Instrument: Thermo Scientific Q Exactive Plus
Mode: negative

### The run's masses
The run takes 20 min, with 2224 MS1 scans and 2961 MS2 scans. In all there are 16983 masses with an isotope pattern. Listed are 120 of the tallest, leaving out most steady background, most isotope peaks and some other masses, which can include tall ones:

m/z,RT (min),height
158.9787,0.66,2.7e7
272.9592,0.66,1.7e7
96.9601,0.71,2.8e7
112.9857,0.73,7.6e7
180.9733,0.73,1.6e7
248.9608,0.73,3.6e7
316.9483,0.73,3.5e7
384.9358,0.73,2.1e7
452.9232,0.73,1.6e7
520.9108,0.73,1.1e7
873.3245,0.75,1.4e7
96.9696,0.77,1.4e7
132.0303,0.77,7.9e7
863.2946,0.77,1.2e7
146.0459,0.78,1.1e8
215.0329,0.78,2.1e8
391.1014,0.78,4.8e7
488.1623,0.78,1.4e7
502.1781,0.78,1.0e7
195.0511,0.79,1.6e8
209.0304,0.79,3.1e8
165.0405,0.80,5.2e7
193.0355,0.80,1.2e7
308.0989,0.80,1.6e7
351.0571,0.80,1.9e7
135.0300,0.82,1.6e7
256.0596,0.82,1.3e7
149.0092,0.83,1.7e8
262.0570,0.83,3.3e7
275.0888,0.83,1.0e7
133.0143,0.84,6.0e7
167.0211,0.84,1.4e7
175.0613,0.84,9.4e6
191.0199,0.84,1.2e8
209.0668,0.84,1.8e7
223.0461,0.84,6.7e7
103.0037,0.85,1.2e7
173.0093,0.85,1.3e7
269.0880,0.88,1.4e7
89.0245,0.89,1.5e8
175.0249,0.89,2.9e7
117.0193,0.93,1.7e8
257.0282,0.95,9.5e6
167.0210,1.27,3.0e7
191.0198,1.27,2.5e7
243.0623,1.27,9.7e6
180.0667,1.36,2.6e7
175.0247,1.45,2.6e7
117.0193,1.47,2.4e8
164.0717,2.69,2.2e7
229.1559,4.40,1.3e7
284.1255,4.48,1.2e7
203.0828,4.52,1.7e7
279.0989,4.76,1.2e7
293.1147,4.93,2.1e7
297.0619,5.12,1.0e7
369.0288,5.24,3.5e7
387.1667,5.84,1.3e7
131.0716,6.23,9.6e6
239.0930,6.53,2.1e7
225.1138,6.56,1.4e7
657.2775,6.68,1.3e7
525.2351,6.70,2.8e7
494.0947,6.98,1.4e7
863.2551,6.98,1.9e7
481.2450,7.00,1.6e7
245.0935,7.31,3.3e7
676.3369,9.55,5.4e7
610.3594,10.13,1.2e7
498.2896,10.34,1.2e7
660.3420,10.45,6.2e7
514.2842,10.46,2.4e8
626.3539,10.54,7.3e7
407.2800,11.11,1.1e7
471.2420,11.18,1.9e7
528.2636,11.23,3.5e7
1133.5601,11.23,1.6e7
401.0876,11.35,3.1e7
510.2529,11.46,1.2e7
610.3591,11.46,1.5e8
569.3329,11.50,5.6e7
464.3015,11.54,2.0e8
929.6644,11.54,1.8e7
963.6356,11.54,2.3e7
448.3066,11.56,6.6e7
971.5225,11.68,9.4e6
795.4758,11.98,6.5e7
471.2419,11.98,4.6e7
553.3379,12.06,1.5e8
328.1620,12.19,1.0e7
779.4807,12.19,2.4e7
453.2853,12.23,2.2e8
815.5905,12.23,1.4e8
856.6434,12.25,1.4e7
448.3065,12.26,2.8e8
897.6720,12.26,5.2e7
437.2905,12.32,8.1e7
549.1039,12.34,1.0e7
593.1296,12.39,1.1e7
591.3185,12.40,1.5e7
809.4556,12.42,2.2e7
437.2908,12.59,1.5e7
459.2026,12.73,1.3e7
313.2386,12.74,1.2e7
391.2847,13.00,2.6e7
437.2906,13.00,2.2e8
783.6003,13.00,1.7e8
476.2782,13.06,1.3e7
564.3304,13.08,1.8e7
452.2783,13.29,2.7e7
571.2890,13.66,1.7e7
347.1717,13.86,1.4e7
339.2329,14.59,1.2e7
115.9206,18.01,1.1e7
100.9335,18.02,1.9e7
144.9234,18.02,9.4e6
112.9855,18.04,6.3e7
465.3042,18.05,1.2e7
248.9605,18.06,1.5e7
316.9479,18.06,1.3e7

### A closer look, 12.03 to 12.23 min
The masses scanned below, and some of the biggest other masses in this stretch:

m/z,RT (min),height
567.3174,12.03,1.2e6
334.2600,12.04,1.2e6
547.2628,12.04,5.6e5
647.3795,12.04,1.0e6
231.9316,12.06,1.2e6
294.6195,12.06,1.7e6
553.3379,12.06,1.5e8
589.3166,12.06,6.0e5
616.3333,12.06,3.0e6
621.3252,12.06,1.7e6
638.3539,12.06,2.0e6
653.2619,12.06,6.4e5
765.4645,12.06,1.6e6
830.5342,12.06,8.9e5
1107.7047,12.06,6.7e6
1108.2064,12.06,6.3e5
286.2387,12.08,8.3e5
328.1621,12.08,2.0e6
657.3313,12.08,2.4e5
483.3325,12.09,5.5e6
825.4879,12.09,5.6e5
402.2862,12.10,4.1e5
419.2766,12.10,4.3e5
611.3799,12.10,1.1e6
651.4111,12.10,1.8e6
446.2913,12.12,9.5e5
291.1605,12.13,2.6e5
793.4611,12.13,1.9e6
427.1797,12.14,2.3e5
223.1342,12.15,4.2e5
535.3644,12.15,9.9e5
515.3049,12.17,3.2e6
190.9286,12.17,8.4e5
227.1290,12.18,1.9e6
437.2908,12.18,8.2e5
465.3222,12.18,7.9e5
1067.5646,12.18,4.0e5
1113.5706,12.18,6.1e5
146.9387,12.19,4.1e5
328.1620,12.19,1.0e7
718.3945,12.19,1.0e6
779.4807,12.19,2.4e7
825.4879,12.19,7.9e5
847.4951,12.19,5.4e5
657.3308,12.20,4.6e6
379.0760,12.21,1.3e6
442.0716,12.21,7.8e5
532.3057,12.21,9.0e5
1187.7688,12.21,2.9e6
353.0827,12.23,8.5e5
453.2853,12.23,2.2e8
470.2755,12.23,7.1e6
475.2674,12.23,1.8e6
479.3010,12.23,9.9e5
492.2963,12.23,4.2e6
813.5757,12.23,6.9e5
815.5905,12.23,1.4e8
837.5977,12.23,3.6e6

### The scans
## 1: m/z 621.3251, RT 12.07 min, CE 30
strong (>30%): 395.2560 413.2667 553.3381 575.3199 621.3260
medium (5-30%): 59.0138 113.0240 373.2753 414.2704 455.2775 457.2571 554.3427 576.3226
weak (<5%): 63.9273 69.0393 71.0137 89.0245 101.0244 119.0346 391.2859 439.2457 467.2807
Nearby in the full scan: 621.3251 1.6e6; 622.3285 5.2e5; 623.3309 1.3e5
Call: Best ion formula, uncertain: C31H50NaO11-. This ion alone may not settle the call.
Assigned peaks: 59.0138: C2H3O2-; 71.0137: C3H3O2-; 89.0245: C3H5O3-; 101.0244: C4H5O3-; 113.0240: C5H5O3-; 373.2753: C24H37O3-; 391.2859: C24H39O4-; 395.2560: C24H36NaO3-; 413.2667: C24H38NaO4-; 455.2775: C26H40NaO5-; 457.2571: C25H38NaO6-; 467.2807: C29H39O5-; 553.3381: C30H49O9-; 575.3199: C30H48NaO9-; 621.3260: C31H50NaO11- precursor

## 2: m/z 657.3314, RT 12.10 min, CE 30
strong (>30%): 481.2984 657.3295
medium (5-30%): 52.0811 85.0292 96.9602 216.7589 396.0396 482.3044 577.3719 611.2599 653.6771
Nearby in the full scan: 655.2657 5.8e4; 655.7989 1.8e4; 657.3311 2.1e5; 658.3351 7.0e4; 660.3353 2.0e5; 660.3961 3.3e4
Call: C33H53O11S-; most likely C33H54O11S as [M-H]-. No structure assigned.
Assigned peaks: 85.0292: C4H5O2-; 96.9602: HO4S-; 481.2984: C27H45O5S-; 657.3295: C33H53O11S- precursor
Possible structures for C33H54O11S [M-H]- (probability): CC(C)CCCC(C)C1CCC2C3CC(OS(=O)(=O)O)C4CC(OC5OC(C(=O)O)C(O)C(O)C5O)CCC4(C)C3=CCC12C (in silico), p=0.13; CC(C)C(CCC(C)C1CCC2C3CC=C4CC(OS(=O)(=O)O)CCC4(C)C3CCC12C)OC1OC(C(=O)O)C(O)C(O)C1O, p=0.03; none of these, p=0.84

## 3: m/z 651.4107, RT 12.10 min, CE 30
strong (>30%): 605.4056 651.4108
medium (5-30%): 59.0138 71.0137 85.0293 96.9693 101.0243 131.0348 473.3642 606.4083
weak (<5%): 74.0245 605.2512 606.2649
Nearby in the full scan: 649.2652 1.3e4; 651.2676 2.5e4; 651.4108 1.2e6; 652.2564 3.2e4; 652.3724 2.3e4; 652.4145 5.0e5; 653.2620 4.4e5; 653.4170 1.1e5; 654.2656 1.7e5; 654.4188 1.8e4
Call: Composition C36H59O10-; not identified further.
Assigned peaks: 59.0138: C2H3O2-; 71.0137: C3H3O2-; 85.0293: C4H5O2-; 101.0243: C4H5O3-; 131.0348: C5H7O4-; 473.3642: C30H49O4-; 605.4056: C35H57O8-; 651.4108: C36H59O10- precursor

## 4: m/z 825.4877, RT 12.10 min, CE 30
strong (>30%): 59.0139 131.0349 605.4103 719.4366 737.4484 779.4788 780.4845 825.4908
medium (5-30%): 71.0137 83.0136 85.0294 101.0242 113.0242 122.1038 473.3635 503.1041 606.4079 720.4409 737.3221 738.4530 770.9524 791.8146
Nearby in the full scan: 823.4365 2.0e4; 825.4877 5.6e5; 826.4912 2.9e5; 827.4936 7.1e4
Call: Precursor loses CH2O2 to 779.4788. Low-mass fragments fit 131.0349 C5H7O4-, 113.0242 C5H5O3-, 101.0242 C4H5O3-, 85.0294 C4H5O2-, 83.0136 C4H3O2-, 71.0137 C3H3O2-, 59.0139 C2H3O2-. Possible markers: 113.0242 (hexuronic acid or hexose fragment).

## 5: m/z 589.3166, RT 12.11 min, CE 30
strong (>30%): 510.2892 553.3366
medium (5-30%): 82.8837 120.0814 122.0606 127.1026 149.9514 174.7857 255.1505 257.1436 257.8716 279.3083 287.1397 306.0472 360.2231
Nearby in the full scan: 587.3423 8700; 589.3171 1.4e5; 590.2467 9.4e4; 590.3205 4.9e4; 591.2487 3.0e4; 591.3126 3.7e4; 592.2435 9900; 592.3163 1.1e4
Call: Best ion formula, uncertain: C30H50ClO9-. This ion alone may not settle the call.

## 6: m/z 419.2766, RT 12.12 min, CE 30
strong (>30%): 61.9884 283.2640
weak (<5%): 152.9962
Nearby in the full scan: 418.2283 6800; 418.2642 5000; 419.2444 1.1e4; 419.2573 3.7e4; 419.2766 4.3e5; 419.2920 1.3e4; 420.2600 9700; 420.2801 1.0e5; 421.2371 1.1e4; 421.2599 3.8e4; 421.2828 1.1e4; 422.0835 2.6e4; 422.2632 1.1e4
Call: Best ion formula, uncertain: C20H39N2O7-. This scan alone may not settle the call.
Assigned peaks: 283.2640: C18H35O2-

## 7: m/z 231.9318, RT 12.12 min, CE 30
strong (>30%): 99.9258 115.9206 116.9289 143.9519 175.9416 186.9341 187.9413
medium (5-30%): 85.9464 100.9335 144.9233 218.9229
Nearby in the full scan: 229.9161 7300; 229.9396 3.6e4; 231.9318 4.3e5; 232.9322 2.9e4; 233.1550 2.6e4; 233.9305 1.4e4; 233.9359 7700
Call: Likely inorganic or metal-containing ion.

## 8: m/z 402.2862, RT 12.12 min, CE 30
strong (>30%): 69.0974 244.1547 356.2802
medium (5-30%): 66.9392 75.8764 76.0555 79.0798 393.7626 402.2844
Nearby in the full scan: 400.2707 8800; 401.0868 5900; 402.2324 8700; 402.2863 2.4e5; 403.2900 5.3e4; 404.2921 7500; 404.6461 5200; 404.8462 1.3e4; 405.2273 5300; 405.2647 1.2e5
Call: Best ion formula, uncertain: C21H40NO6-.

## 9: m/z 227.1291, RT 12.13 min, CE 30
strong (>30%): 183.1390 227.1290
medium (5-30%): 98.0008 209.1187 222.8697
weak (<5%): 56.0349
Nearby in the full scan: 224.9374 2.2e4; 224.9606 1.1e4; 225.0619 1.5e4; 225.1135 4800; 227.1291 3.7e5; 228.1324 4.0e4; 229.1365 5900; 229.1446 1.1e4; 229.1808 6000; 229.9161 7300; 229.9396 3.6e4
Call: C12H19O4-; most likely C12H20O4 as [M-H]-. No structure assigned.
Assigned peaks: 98.0008: C4H2O3-•; 183.1390: C11H19O2-; 209.1187: C12H17O3-; 227.1290: C12H19O4- precursor

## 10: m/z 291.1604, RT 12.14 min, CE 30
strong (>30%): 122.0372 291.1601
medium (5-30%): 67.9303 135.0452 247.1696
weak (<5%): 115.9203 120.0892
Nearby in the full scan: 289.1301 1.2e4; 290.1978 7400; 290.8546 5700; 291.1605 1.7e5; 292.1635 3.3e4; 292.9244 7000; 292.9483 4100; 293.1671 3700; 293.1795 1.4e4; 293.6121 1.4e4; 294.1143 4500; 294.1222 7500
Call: C17H23O4-; most likely C17H24O4 as [M-H]-. No structure assigned.
Assigned peaks: 122.0372: C7H6O2-•; 135.0452: C8H7O2-; 247.1696: C16H23O2-; 291.1601: C17H23O4- precursor
Possible structures for C17H24O4 [M-H]- (probability): Cc1cc(O)cc2c1OC(C)(CCCC(C)C(=O)O)CC2, p=0.49; CCC(CC1(C)CCc2cc(O)c(C)c(C)c2O1)C(=O)O, p=0.04; none of these, p=0.47

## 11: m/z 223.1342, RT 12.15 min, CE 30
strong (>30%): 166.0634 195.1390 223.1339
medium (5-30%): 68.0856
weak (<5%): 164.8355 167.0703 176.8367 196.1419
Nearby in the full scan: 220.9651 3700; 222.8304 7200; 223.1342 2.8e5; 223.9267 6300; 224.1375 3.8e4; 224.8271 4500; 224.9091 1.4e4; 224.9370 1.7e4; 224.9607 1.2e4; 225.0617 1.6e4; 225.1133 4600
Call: C13H19O3-; most likely C13H20O3 as [M-H]-. No structure assigned.
Assigned peaks: 166.0634: C9H10O3-•; 195.1390: C12H19O2-; 223.1339: C13H19O3- precursor

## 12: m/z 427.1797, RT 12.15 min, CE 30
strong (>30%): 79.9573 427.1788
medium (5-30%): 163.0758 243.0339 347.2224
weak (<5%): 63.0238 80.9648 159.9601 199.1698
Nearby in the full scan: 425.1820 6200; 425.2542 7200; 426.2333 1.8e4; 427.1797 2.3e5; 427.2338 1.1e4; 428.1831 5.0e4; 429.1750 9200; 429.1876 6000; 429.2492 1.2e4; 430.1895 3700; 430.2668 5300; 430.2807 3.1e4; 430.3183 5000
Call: C21H31O7S-; most likely C21H32O7S as [M-H]-. No structure assigned.
Assigned peaks: 63.0238: C5H3-; 80.9648: HO3S-; 163.0758: C10H11O2-; 199.1698: C12H23O2-; 243.0339: C10H11O5S-; 347.2224: C21H31O4-; 427.1788: C21H31O7S- precursor
Possible structures for C21H32O7S [M-H]- (probability): Cc1c(C)c2c(c(C)c1OS(=O)(=O)O)CCC(C)(CCCC(C)CCC(=O)O)O2 (in silico), p=0.19; none of these, p=0.81

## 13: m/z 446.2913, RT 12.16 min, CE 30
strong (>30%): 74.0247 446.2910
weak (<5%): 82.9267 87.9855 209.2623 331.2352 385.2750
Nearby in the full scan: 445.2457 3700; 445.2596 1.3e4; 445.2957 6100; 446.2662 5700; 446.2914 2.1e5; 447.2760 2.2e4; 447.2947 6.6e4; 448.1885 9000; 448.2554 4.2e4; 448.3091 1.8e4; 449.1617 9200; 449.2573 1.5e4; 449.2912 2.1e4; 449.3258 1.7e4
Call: C26H40NO5-; most likely C26H41NO5 as [M-H]-. No structure assigned.
Assigned peaks: 74.0247: C2H4NO2-; 446.2910: C26H40NO5- precursor
Possible structures for C26H41NO5 [M-H]- (probability): 7-oxo-glycolithocholate, CC(CCC(=O)NCC(=O)O)C1CCC2C3C(=O)CC4CC(O)CCC4(C)C3CCC12C, p=0.23; CC(CCC(=O)NCC(=O)O)C1CCC2C3CCC4CC(O)CCC4(C)C3CC(=O)C12C (in silico), p=0.05; none of these, p=0.72

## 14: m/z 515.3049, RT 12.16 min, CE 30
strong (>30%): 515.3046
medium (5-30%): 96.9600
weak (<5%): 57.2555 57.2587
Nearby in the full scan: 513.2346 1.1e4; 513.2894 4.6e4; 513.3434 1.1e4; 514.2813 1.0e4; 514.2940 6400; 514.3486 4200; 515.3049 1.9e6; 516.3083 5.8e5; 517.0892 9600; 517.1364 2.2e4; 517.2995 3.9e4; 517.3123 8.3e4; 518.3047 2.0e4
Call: C27H47O7S-; most likely C27H48O7S as [M-H]-. No structure assigned. Likely class: Steroids and steroid derivatives. This scan alone may not settle the call.
Assigned peaks: 96.9600: HO4S-; 515.3046: C27H47O7S- precursor
Possible structures for C27H48O7S [M-H]- (probability): CC(CO)CCCC(C)C1CCC2C3C(O)CC4C(O)C(OS(=O)(=O)O)CCC4(C)C3CCC12C, p=0.12; CC(CCCC(C)C1CCC2C3C(O)CC4C(O)C(O)CCC4(C)C3CCC12C)COS(=O)(=O)O, p=0.09; CC(C)C(CCC(C)C1CC(O)C2C3CC(O)C4CC(O)CCC4(C)C3CCC12C)OS(=O)(=O)O, p=0.05; CC(CCCC(C)C1CCC2C1(C)CCC1C3(C)CCC(O)CC3CC(O)C12O)COS(=O)(=O)O, p=0.04; none of these, p=0.70

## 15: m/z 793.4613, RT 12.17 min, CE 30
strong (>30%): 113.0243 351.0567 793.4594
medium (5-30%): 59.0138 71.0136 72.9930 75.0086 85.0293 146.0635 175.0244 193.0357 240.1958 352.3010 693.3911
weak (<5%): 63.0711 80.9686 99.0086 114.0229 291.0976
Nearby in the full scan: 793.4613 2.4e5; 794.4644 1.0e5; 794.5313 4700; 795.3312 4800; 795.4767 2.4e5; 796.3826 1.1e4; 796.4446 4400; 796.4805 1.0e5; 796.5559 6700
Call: Low-mass fragments fit 113.0243 C5H5O3-, 99.0086 C4H3O3-, 85.0293 C4H5O2-, 75.0086 C2H3O3-, 72.9930 C2HO3-, 71.0136 C3H3O2-, 59.0138 C2H3O2-. Possible markers: 113.0243 (hexuronic acid or hexose fragment).

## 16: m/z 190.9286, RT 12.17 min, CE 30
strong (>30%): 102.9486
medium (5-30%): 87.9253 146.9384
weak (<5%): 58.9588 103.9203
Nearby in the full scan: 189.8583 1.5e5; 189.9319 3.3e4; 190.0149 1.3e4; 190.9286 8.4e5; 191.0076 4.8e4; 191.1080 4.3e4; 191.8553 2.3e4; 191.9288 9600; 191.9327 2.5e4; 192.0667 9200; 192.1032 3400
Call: Likely inorganic or metal-containing ion.

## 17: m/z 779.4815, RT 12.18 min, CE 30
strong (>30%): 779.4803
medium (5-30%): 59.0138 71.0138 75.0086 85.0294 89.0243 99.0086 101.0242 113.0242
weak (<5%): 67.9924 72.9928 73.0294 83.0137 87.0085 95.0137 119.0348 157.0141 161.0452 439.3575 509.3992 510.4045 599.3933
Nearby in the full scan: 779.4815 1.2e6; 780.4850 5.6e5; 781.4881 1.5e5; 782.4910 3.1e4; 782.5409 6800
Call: Low-mass fragments fit 157.0141 C6H5O5-, 113.0242 C5H5O3-, 101.0242 C4H5O3-, 99.0086 C4H3O3-, 95.0137 C5H3O2-, 89.0243 C3H5O3-, 87.0085 C3H3O3-, 85.0294 C4H5O2-, 83.0137 C4H3O2-, 75.0086 C2H3O3-, 73.0294 C3H5O2-, 72.9928 C2HO3-, 71.0138 C3H3O2-, 59.0138 C2H3O2-. Possible markers: 113.0242 (hexuronic acid or hexose fragment), 89.0243 (lactate).

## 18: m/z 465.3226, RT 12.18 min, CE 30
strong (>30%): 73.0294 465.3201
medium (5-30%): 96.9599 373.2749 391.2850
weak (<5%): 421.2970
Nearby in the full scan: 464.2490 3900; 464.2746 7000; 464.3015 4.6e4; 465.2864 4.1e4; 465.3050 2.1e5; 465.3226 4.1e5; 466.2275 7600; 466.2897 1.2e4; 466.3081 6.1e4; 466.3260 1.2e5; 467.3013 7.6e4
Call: Best ion formula, uncertain: C27H45O6-.
Assigned peaks: 73.0294: C3H5O2-; 373.2749: C24H37O3-; 391.2850: C24H39O4-; 465.3201: C27H45O6- precursor

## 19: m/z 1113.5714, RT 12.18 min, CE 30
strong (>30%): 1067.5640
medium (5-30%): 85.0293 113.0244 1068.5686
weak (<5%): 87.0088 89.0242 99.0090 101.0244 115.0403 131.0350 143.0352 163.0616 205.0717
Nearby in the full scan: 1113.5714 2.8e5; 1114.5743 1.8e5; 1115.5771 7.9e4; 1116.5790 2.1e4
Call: Best ion formula, uncertain: C52H89O25-.
Assigned peaks: 85.0293: C4H5O2-; 99.0090: C4H3O3-; 101.0244: C4H5O3-; 113.0244: C5H5O3-; 1067.5640: C51H87O23-

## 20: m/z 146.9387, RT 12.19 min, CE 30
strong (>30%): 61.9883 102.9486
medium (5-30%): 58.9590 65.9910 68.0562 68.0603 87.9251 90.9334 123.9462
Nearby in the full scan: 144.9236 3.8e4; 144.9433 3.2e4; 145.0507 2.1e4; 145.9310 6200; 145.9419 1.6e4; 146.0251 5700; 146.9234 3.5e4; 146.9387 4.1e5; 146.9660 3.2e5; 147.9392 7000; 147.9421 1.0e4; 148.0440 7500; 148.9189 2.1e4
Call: Likely inorganic or metal-containing ion.

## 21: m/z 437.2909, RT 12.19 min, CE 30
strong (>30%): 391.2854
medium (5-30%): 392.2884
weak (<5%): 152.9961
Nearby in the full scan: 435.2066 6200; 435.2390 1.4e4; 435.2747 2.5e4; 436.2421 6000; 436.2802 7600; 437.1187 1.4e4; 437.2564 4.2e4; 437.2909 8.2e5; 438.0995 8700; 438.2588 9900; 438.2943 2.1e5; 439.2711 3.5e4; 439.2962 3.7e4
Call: Composition C25H41O6-; not identified further.
Assigned peaks: 391.2854: C24H39O4-

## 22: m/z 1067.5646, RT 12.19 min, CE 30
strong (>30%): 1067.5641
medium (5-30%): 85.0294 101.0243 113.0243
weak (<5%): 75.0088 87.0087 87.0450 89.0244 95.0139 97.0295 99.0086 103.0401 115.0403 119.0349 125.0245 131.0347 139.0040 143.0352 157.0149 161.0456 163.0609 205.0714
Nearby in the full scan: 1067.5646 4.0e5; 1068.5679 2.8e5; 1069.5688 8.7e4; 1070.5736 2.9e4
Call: Elutes with scan 19, whose fragments include this mass, so it may be a piece formed before the scan. Without that clue: Best ion formula, uncertain: C51H87O23-. This ion alone may not settle the call.
Assigned peaks: 75.0088: C2H3O3-; 85.0294: C4H5O2-; 87.0087: C3H3O3-; 87.0450: C4H7O2-; 89.0244: C3H5O3-; 95.0139: C5H3O2-; 97.0295: C5H5O2-; 99.0086: C4H3O3-; 101.0243: C4H5O3-; 103.0401: C4H7O3-; 113.0243: C5H5O3-; 115.0403: C5H7O3-; 119.0349: C4H7O4-; 125.0245: C6H5O3-; 131.0347: C5H7O4-; 143.0352: C6H7O4-; 157.0149: C6H5O5-; 161.0456: C6H9O5-; 163.0609: C6H11O5-; 205.0714: C8H13O6-; 1067.5641: C51H87O23- precursor

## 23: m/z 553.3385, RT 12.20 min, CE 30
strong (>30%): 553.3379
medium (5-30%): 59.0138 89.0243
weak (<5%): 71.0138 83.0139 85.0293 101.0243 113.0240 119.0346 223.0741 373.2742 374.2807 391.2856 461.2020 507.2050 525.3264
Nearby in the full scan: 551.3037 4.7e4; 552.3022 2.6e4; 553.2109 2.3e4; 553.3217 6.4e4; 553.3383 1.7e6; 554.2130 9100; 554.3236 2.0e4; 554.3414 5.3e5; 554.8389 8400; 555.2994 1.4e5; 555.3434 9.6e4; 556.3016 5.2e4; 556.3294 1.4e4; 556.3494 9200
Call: Elutes with scan 5, and the two masses fit one molecule, C30H50O9, as [M+Cl]- there and [M-H]- here. The ion is then C30H49O9-.
Assigned peaks: 59.0138: C2H3O2-; 71.0138: C3H3O2-; 83.0139: C4H3O2-; 85.0293: C4H5O2-; 89.0243: C3H5O3-; 101.0243: C4H5O3-; 113.0240: C5H5O3-; 119.0346: C4H7O4-; 373.2742: C24H37O3-; 391.2856: C24H39O4-; 553.3379: C30H49O9- precursor

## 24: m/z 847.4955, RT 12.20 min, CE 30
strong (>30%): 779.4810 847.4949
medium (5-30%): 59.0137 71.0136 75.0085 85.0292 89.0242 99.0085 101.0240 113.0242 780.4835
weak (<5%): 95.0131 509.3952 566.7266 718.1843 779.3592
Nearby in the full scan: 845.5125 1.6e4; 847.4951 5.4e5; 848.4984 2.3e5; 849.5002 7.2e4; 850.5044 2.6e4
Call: Low-mass fragments fit 113.0242 C5H5O3-, 101.0240 C4H5O3-, 99.0085 C4H3O3-, 89.0242 C3H5O3-, 85.0292 C4H5O2-, 75.0085 C2H3O3-, 71.0136 C3H3O2-, 59.0137 C2H3O2-. Possible markers: 113.0242 (hexuronic acid or hexose fragment).

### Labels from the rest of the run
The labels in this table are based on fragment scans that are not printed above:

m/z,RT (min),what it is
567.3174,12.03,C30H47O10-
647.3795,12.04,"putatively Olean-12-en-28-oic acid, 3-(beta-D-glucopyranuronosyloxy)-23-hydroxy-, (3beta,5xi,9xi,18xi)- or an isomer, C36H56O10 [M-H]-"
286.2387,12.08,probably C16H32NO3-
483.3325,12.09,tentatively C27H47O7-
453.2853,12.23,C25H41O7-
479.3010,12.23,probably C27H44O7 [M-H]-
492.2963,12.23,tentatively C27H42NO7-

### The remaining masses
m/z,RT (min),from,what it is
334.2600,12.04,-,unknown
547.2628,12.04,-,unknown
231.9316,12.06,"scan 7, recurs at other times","probably an inorganic or metal-containing ion (perhaps background, or a peak's tail)"
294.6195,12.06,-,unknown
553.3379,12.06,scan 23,"C30H49O9-, which with 589.3166, 616.3333 and 621.3252 fits [M-H]- of C30H50O9"
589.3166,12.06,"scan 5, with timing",probably [M+Cl]- of the molecule that gives 553.3379 (C30H50O9)
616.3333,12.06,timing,probably [M+NO3]- of the molecule that gives 553.3379 (C30H50O9)
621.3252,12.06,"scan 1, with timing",probably [M-H+HCOONa]- of the molecule that gives 553.3379 (C30H50O9)
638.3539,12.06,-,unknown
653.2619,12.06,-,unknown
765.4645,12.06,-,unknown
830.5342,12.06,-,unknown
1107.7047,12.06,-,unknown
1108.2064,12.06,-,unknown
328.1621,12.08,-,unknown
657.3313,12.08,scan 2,probably C33H54O11S [M-H]-
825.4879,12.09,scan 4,unknown
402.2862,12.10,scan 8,tentatively C21H40NO6-
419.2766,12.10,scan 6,tentatively C20H39N2O7-
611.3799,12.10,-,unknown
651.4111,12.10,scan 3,C36H59O10-
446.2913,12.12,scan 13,probably C26H41NO5 [M-H]-
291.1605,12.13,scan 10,probably C17H24O4 [M-H]-
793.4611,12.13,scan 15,unknown
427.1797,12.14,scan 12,probably C21H32O7S [M-H]-
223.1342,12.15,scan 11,probably C13H20O3 [M-H]-
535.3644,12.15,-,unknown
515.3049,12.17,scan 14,probably C27H48O7S [M-H]-
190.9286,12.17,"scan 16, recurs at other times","probably an inorganic or metal-containing ion (perhaps background, or a peak's tail)"
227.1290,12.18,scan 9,probably C12H20O4 [M-H]-
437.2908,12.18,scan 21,C25H41O6-
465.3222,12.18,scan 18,tentatively C27H45O6-
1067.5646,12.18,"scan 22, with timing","C51H87O23-, probably an in-source fragment of the molecule that gives 1113.5706 (tentatively C52H89O25-)"
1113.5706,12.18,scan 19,tentatively C52H89O25-
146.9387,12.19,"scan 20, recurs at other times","probably an inorganic or metal-containing ion (perhaps background, or a peak's tail)"
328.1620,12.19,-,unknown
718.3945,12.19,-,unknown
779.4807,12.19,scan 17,unknown
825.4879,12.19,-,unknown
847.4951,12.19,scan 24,unknown
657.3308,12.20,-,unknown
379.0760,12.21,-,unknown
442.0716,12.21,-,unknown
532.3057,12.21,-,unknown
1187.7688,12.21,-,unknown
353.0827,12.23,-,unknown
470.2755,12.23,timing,probably [M+NO3]- of the molecule that gives 453.2853 (C24H40O5)
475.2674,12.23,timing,probably [M-H+HCOONa]- of the molecule that gives 453.2853 (C24H40O5)
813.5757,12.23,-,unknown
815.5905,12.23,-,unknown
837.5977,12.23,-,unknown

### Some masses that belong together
- At 12.06 min, 4 masses probably come from one molecule, C30H50O9: 553.3379 [M-H]-, 589.3166 [M+Cl]-, 616.3333 [M+NO3]- and 621.3252 [M-H+HCOONa]-.
- At 12.23 min, 3 masses probably come from one molecule, C24H40O5: 453.2853 [M+HCOO]-, 470.2755 [M+NO3]- and 475.2674 [M-H+HCOONa]-.